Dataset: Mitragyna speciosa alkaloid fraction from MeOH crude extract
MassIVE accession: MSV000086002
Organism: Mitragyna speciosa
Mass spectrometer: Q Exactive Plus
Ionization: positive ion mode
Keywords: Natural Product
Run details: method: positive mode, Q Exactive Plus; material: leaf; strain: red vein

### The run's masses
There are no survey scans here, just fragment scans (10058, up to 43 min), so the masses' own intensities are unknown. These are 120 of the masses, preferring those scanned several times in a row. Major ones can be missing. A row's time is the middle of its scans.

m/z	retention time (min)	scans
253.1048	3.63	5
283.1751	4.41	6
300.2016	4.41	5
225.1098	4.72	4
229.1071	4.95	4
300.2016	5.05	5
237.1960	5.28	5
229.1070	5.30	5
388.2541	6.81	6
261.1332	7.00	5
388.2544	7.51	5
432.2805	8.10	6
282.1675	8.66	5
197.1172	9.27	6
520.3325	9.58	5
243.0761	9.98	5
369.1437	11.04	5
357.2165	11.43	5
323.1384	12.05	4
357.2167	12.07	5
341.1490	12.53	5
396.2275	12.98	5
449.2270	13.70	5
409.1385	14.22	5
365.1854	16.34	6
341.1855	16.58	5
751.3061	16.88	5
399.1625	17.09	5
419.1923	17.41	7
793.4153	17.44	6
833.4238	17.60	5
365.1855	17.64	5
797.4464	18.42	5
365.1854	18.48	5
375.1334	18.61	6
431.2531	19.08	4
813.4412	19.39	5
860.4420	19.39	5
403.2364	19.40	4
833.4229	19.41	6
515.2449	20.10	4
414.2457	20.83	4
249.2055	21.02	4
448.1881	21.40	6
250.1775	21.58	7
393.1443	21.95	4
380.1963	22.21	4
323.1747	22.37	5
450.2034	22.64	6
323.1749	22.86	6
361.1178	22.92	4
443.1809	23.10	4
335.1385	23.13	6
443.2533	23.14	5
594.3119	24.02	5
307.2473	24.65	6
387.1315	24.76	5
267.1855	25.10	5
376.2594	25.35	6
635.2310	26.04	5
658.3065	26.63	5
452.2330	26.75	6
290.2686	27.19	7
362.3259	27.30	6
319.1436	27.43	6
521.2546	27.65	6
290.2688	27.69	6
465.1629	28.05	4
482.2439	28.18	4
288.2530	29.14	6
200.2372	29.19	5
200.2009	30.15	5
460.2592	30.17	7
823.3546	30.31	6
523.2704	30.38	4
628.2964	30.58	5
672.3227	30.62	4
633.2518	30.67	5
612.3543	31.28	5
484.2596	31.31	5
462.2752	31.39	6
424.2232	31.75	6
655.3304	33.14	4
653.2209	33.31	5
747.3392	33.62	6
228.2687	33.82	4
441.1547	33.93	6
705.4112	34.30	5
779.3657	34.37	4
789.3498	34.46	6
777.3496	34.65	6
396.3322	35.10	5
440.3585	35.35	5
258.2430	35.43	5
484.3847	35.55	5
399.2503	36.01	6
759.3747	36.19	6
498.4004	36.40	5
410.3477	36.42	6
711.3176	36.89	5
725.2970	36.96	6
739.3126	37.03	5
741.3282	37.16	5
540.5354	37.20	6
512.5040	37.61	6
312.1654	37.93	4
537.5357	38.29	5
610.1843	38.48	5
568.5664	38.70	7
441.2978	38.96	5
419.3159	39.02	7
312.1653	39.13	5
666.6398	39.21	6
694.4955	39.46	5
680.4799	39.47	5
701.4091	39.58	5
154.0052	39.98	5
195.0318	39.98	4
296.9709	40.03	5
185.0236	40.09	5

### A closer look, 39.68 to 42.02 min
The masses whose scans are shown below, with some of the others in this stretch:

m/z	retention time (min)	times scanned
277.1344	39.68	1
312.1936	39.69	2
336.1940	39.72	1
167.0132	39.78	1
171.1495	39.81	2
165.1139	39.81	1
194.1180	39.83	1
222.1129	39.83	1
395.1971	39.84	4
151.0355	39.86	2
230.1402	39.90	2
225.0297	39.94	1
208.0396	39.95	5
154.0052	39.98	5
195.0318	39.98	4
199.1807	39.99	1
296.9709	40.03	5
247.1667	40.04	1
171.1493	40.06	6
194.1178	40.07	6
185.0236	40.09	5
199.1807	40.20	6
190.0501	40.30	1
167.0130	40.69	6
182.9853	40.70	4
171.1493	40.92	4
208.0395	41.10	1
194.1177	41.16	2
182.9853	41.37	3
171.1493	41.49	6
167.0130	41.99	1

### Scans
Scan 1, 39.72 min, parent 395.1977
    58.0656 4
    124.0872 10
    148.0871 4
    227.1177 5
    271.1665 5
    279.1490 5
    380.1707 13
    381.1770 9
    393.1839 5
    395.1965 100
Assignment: Small ions: 58.0656 C3H8N+.

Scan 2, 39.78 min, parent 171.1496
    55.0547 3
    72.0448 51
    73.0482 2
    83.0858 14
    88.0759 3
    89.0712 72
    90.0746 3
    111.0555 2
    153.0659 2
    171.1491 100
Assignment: C9H19N2O+; most likely C9H18N2O as [M+H]+. No structure assigned.
Structure candidates for C9H18N2O [M+H]+, most likely first:
- 3-Cyclohexyl-1,1-dimethylurea, CN(C)C(=O)NC1CCCCC1 (0.14)
- not listed (0.86)
Peaks:
- 55.0547 = C4H7+
- 72.0448 = C3H6NO+
- 83.0858 = C6H11+
- 89.0712 = C3H9N2O+
- 171.1491 = C9H19N2O+ (precursor)

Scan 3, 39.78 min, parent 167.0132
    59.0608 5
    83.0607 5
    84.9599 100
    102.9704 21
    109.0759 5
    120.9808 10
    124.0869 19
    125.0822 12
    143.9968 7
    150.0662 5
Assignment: Reads as inorganic or metal-containing ion.

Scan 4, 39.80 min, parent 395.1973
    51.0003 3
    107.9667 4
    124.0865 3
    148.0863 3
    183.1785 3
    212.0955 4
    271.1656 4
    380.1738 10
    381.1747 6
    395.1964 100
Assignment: Best ion formula, uncertain: C23H27N2O4+.

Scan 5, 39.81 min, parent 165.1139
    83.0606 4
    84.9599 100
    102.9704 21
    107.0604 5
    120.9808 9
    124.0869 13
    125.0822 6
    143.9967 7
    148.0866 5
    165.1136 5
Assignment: Best ion formula, uncertain: C8H13N4+. Some main peaks are unassigned, so the spectrum may be mixed.

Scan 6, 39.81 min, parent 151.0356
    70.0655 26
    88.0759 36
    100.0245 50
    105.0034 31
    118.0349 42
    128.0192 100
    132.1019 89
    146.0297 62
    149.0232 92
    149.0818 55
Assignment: Unknown.

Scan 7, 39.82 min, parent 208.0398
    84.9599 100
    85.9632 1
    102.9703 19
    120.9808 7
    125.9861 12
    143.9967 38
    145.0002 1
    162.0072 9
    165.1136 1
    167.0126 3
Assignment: Probably not a sample metabolite as such: calcium adduct ion, CaC7H10N3O2+.

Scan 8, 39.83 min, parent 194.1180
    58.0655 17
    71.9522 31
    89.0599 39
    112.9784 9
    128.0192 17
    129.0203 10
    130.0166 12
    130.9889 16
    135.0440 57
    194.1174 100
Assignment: C11H16NO2+; most likely C11H15NO2 as [M+H]+. No structure assigned.

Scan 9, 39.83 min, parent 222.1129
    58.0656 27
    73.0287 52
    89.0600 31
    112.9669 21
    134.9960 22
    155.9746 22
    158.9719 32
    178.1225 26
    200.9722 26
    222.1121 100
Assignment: C12H16NO3+; most likely C12H15NO3 as [M+H]+. No structure assigned.

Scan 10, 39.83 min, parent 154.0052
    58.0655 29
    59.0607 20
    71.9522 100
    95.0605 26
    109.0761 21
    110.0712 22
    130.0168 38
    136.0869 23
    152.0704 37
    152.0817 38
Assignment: Unknown.

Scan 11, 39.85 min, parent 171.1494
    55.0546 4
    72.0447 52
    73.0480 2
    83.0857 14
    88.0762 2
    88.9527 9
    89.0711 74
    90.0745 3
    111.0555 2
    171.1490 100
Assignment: C9H19N2O+; most likely C9H18N2O as [M+H]+. No structure assigned.
Structure candidates for C9H18N2O [M+H]+, most likely first:
- 3-Cyclohexyl-1,1-dimethylurea, CN(C)C(=O)NC1CCCCC1 (0.14)
- not listed (0.86)
Peaks:
- 55.0546 = C4H7+
- 72.0447 = C3H6NO+
- 83.0857 = C6H11+
- 89.0711 = C3H9N2O+
- 171.1490 = C9H19N2O+ (precursor)

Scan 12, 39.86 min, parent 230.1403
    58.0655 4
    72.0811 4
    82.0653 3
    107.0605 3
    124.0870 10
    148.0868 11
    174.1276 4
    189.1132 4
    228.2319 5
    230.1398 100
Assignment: Best ion formula, uncertain: C12H16N5+. The call may need more than this one scan.
Peaks:
- 58.0655 = C3H8N+
- 72.0811 = C4H10N+
- 82.0653 = C5H8N+
- 107.0605 = C6H7N2+
- 124.0870 = C6H10N3+
- 148.0868 = C8H10N3+
- 189.1132 = C10H13N4+
- 230.1398 = C12H16N5+ (precursor)

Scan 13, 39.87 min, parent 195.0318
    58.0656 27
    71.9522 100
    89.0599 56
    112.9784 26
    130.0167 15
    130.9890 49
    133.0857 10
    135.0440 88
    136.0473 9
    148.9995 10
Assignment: Probably not a sample metabolite as such: calcium adduct ion, CaC6H9N3O2+.

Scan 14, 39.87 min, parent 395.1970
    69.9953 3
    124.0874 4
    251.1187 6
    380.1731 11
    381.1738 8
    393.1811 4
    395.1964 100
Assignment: Best ion formula, uncertain: C23H27N2O4+.
Peaks:
- 251.1187 = C16H15N2O+
- 380.1731 = C22H24N2O4+•
- 395.1964 = C23H27N2O4+ (precursor)

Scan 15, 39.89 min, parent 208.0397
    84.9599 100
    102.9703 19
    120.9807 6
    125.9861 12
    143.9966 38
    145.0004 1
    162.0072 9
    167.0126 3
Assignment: Probably not a sample metabolite as such: calcium adduct ion, CaC7H10N3O2+.

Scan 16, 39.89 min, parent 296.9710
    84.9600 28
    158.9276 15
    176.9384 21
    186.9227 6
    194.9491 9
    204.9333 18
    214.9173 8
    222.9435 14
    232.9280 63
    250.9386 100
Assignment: Reads as inorganic or metal-containing ion.

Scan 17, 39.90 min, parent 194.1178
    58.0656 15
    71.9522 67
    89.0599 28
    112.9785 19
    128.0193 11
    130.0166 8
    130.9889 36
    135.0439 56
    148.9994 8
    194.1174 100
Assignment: C11H16NO2+; most likely C11H16NO2 as [M]+. No structure assigned.

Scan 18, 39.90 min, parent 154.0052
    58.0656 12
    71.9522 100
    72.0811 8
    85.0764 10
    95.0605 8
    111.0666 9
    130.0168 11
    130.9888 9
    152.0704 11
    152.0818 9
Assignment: No annotation.

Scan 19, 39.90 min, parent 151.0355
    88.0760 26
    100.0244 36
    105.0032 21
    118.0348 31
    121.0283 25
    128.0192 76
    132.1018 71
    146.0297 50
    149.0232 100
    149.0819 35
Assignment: No annotation.

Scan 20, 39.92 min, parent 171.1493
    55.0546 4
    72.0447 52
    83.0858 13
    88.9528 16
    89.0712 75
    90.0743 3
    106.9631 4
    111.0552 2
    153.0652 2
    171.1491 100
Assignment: [M+H]+ of C9H18N2O; best candidate, uncertain: 3-Cyclohexyl-1,1-dimethylurea, CN(C)C(=O)NC1CCCCC1.
Structure candidates for C9H18N2O [M+H]+, most likely first:
- 3-Cyclohexyl-1,1-dimethylurea, CN(C)C(=O)NC1CCCCC1 (0.55)
- not listed (0.45)
Peaks:
- 55.0546 = C4H7+
- 72.0447 = C3H6NO+
- 83.0858 = C6H11+
- 89.0712 = C3H9N2O+
- 171.1491 = C9H19N2O+ (precursor)

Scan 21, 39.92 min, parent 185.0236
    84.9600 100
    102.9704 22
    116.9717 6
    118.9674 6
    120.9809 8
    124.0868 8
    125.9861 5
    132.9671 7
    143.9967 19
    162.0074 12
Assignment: Reads as inorganic or metal-containing ion.

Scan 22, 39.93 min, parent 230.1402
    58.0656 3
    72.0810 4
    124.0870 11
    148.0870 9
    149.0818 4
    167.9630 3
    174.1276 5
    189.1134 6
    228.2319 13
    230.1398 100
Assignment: Best ion formula, uncertain: C12H16N5+. The call may need more than this one scan.
Peaks:
- 58.0656 = C3H8N+
- 72.0810 = C4H10N+
- 124.0870 = C6H10N3+
- 148.0870 = C8H10N3+
- 149.0818 = C7H9N4+
- 189.1134 = C10H13N4+
- 230.1398 = C12H16N5+ (precursor)

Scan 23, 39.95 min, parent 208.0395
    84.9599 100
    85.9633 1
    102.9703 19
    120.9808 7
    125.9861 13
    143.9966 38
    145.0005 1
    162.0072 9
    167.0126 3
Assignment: Probably not a sample metabolite as such: calcium adduct ion, CaC7H10N3O2+.

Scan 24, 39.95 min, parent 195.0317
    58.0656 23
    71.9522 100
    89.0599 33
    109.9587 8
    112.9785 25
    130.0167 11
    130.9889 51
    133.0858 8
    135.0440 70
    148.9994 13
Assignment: Probably not a sample metabolite as such: calcium adduct ion, CaC6H9N3O2+.

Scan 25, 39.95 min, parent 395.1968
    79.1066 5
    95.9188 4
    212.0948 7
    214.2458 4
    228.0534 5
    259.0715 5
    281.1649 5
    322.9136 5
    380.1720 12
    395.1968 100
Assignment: The ion is C23H27N2O4+.
Structure candidates for C23H26N2O4 [M+H]+, most likely first:
- Brucine, COc1cc2c(cc1OC)C13CCN4CC5=CCOC6CC(=O)N2C1C6C5CC43 (0.27)
- not listed (0.73)
Peaks:
- 212.0948 = C13H12N2O+•
- 228.0534 = C12H8N2O3+•
- 259.0715 = C13H11N2O4+
- 281.1649 = C18H21N2O+
- 380.1720 = C22H24N2O4+•
- 395.1968 = C23H27N2O4+ (precursor)

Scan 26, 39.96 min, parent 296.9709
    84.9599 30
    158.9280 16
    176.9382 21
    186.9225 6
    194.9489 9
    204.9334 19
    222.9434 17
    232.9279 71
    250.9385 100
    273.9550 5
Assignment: Reads as inorganic or metal-containing ion.

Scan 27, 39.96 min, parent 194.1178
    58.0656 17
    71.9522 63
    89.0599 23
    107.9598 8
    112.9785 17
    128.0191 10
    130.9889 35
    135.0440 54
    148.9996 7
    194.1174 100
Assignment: C11H16NO2+; most likely C11H16NO2 as [M]+. No structure assigned.

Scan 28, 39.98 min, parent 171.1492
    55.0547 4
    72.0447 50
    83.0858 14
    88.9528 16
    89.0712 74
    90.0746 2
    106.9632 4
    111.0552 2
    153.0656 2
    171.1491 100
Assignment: [M+H]+ of C9H18N2O; best candidate, uncertain: 3-Cyclohexyl-1,1-dimethylurea, CN(C)C(=O)NC1CCCCC1.
Structure candidates for C9H18N2O [M+H]+, most likely first:
- 3-Cyclohexyl-1,1-dimethylurea, CN(C)C(=O)NC1CCCCC1 (0.55)
- not listed (0.45)
Peaks:
- 55.0547 = C4H7+
- 72.0447 = C3H6NO+
- 83.0858 = C6H11+
- 89.0712 = C3H9N2O+
- 171.1491 = C9H19N2O+ (precursor)

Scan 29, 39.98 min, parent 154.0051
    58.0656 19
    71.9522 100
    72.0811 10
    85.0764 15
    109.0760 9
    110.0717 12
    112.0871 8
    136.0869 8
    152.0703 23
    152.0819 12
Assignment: Not annotated.

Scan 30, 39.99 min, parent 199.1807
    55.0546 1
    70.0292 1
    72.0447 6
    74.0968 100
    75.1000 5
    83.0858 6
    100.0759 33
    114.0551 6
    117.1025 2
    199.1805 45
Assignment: C11H23N2O+; most likely C11H22N2O as [M+H]+. No structure assigned. Class: Organic carbonic acids and derivatives.
Structure candidates for C11H22N2O [M+H]+, most likely first:
- 3-cyclohexyl-1,1-diethylurea, CCN(CC)C(=O)NC1CCCCC1 (0.20)
- not listed (0.80)
Peaks:
- 72.0447 = C3H6NO+
- 74.0968 = C4H12N+
- 83.0858 = C6H11+
- 100.0759 = C5H10NO+
- 199.1805 = C11H23N2O+ (precursor)

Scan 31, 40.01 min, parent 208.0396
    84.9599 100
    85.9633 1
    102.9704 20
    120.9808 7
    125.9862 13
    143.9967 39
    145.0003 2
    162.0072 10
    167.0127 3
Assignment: Probably not a sample metabolite as such: calcium adduct ion, CaC7H10N3O2+.

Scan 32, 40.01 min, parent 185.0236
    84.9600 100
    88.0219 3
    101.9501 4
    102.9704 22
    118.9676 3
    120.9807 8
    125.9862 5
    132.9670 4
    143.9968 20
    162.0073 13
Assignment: Reads as inorganic or metal-containing ion.

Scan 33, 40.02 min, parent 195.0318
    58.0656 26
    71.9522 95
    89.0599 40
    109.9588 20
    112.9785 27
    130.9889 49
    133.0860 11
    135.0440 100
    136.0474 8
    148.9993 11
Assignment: Probably not a sample metabolite as such: calcium adduct ion, CaC6H9N3O2+.

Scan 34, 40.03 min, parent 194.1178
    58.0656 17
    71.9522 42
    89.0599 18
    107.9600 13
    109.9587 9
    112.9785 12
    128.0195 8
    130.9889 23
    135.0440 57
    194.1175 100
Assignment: C11H16NO2+; most likely C11H16NO2 as [M]+. No structure assigned.

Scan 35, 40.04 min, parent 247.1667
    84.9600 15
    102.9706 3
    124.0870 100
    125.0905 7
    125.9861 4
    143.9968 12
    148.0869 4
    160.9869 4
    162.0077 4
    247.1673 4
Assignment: Best ion formula, uncertain: C12H19N6+. The call may need more than this one scan.
Peaks:
- 124.0870 = C6H10N3+
- 247.1673 = C12H19N6+ (precursor)

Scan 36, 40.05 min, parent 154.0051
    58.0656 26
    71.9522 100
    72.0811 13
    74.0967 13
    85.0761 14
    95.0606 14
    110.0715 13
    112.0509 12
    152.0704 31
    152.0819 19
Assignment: Unassigned.

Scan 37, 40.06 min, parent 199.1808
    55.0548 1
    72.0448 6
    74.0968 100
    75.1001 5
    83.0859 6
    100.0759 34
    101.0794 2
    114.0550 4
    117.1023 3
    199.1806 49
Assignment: C11H23N2O+; most likely C11H22N2O as [M+H]+. No structure assigned. Class: Organic carbonic acids and derivatives.
Structure candidates for C11H22N2O [M+H]+, most likely first:
- 3-cyclohexyl-1,1-diethylurea, CCN(CC)C(=O)NC1CCCCC1 (0.20)
- not listed (0.80)
Peaks:
- 72.0448 = C3H6NO+
- 74.0968 = C4H12N+
- 83.0859 = C6H11+
- 100.0759 = C5H10NO+
- 199.1806 = C11H23N2O+ (precursor)

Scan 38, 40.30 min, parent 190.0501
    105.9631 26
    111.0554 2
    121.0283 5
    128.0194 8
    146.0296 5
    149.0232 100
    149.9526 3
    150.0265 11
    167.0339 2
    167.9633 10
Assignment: Best ion formula, uncertain: C10H8NO3+.
Peaks:
- 121.0283 = C7H5O2+
- 149.0232 = C8H5O3+

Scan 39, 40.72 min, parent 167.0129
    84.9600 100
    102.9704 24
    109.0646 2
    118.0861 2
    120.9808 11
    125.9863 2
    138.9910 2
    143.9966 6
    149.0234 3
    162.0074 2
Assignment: Reads as inorganic or metal-containing ion.

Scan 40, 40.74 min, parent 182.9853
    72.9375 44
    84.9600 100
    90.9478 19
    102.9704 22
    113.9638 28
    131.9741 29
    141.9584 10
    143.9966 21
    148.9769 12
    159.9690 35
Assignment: Reads as inorganic or metal-containing ion.

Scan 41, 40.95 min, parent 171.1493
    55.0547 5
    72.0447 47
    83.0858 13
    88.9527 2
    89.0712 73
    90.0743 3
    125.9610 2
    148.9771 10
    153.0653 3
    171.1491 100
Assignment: C9H19N2O+; most likely C9H18N2O as [M+H]+. No structure assigned.
Structure candidates for C9H18N2O [M+H]+, most likely first:
- 3-Cyclohexyl-1,1-dimethylurea, CN(C)C(=O)NC1CCCCC1 (0.14)
- not listed (0.86)
Peaks:
- 55.0547 = C4H7+
- 72.0447 = C3H6NO+
- 83.0858 = C6H11+
- 89.0712 = C3H9N2O+
- 171.1491 = C9H19N2O+ (precursor)

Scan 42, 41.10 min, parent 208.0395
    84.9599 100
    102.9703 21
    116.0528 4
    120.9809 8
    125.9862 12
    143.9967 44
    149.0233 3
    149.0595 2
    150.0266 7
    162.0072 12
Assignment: Probably not a sample metabolite as such: calcium adduct ion, CaC7H10N3O2+.

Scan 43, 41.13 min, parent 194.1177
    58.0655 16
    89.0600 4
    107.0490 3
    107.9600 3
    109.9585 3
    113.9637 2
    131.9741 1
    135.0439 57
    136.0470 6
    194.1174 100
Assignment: [M]+ of C11H16NO2; best candidate, uncertain: (4-carboxyphenyl)methyl-trimethylazanium, C[N+](C)(C)Cc1ccc(C(=O)O)cc1.
Structure candidates for C11H16NO2 [M]+, most likely first:
- (4-carboxyphenyl)methyl-trimethylazanium, C[N+](C)(C)Cc1ccc(C(=O)O)cc1 (0.55)
- (3-carboxyphenyl)methyl-trimethylazanium, C[N+](C)(C)Cc1cccc(C(=O)O)c1 (0.06)
- not listed (0.39)
Peaks:
- 58.0655 = C3H8N+
- 107.0490 = C7H7O+
- 135.0439 = C8H7O2+
- 194.1174 = C11H16NO2+ (precursor)

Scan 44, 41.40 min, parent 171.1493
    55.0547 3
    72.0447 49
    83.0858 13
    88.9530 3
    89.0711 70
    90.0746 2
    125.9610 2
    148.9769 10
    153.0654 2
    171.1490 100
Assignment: C9H19N2O+; most likely C9H18N2O as [M+H]+. No structure assigned.
Structure candidates for C9H18N2O [M+H]+, most likely first:
- 3-Cyclohexyl-1,1-dimethylurea, CN(C)C(=O)NC1CCCCC1 (0.14)
- not listed (0.86)
Peaks:
- 55.0547 = C4H7+
- 72.0447 = C3H6NO+
- 83.0858 = C6H11+
- 89.0711 = C3H9N2O+
- 171.1490 = C9H19N2O+ (precursor)

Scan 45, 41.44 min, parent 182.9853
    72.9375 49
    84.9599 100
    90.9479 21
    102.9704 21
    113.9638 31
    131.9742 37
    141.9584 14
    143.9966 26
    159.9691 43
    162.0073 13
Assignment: Reads as inorganic or metal-containing ion.

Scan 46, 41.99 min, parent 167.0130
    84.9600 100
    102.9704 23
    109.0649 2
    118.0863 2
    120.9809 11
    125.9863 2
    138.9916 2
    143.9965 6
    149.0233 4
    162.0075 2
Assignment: Reads as inorganic or metal-containing ion.

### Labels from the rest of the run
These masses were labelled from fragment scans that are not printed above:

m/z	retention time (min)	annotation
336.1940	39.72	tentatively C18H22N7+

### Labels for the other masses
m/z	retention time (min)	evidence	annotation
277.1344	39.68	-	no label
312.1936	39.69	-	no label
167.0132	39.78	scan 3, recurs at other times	probably an inorganic or metal-containing ion (perhaps background, or a peak's tail)
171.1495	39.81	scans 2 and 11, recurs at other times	probably C9H18N2O [M+H]+ (perhaps background, or a peak's tail)
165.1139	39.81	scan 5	tentatively C8H13N4+ (the spectrum may be mixed)
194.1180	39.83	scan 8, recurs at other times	probably C11H15NO2 [M+H]+ (perhaps background, or a peak's tail)
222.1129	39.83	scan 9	probably C12H15NO3 [M+H]+
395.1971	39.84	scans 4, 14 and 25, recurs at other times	tentatively C23H27N2O4+ (perhaps background, or a peak's tail)
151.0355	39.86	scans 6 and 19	no label
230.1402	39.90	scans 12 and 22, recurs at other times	tentatively C12H16N5+ (perhaps background, or a peak's tail)
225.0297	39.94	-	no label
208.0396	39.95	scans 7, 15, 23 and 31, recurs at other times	probably a calcium adduct ion (perhaps background, or a peak's tail)
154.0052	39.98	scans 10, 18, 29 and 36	no label
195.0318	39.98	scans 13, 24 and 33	probably a calcium adduct ion
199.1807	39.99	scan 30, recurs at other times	probably C11H22N2O [M+H]+ (perhaps background, or a peak's tail)
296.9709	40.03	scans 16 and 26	probably an inorganic or metal-containing ion
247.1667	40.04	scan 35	tentatively C12H19N6+
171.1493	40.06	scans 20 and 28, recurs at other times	tentatively 3-Cyclohexyl-1,1-dimethylurea, C9H18N2O [M+H]+ (perhaps background, or a peak's tail)
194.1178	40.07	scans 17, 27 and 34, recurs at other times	probably C11H16NO2 [M]+ (perhaps background, or a peak's tail)
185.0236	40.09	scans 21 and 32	probably an inorganic or metal-containing ion
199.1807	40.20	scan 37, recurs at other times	probably C11H22N2O [M+H]+ (perhaps background, or a peak's tail)
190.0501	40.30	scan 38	tentatively C10H8NO3+
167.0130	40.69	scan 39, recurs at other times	probably an inorganic or metal-containing ion (perhaps background, or a peak's tail)
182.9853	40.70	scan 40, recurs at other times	probably an inorganic or metal-containing ion (perhaps background, or a peak's tail)
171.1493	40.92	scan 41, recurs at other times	probably C9H18N2O [M+H]+ (perhaps background, or a peak's tail)
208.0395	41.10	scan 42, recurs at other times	probably a calcium adduct ion (perhaps background, or a peak's tail)
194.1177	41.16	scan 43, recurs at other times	tentatively (4-carboxyphenyl)methyl-trimethylazanium, C11H16NO2 [M]+, usually a lab contaminant (perhaps background, or a peak's tail)
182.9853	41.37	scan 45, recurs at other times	probably an inorganic or metal-containing ion (perhaps background, or a peak's tail)
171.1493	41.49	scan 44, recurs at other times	probably C9H18N2O [M+H]+ (perhaps background, or a peak's tail)
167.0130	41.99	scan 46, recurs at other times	probably an inorganic or metal-containing ion (perhaps background, or a peak's tail)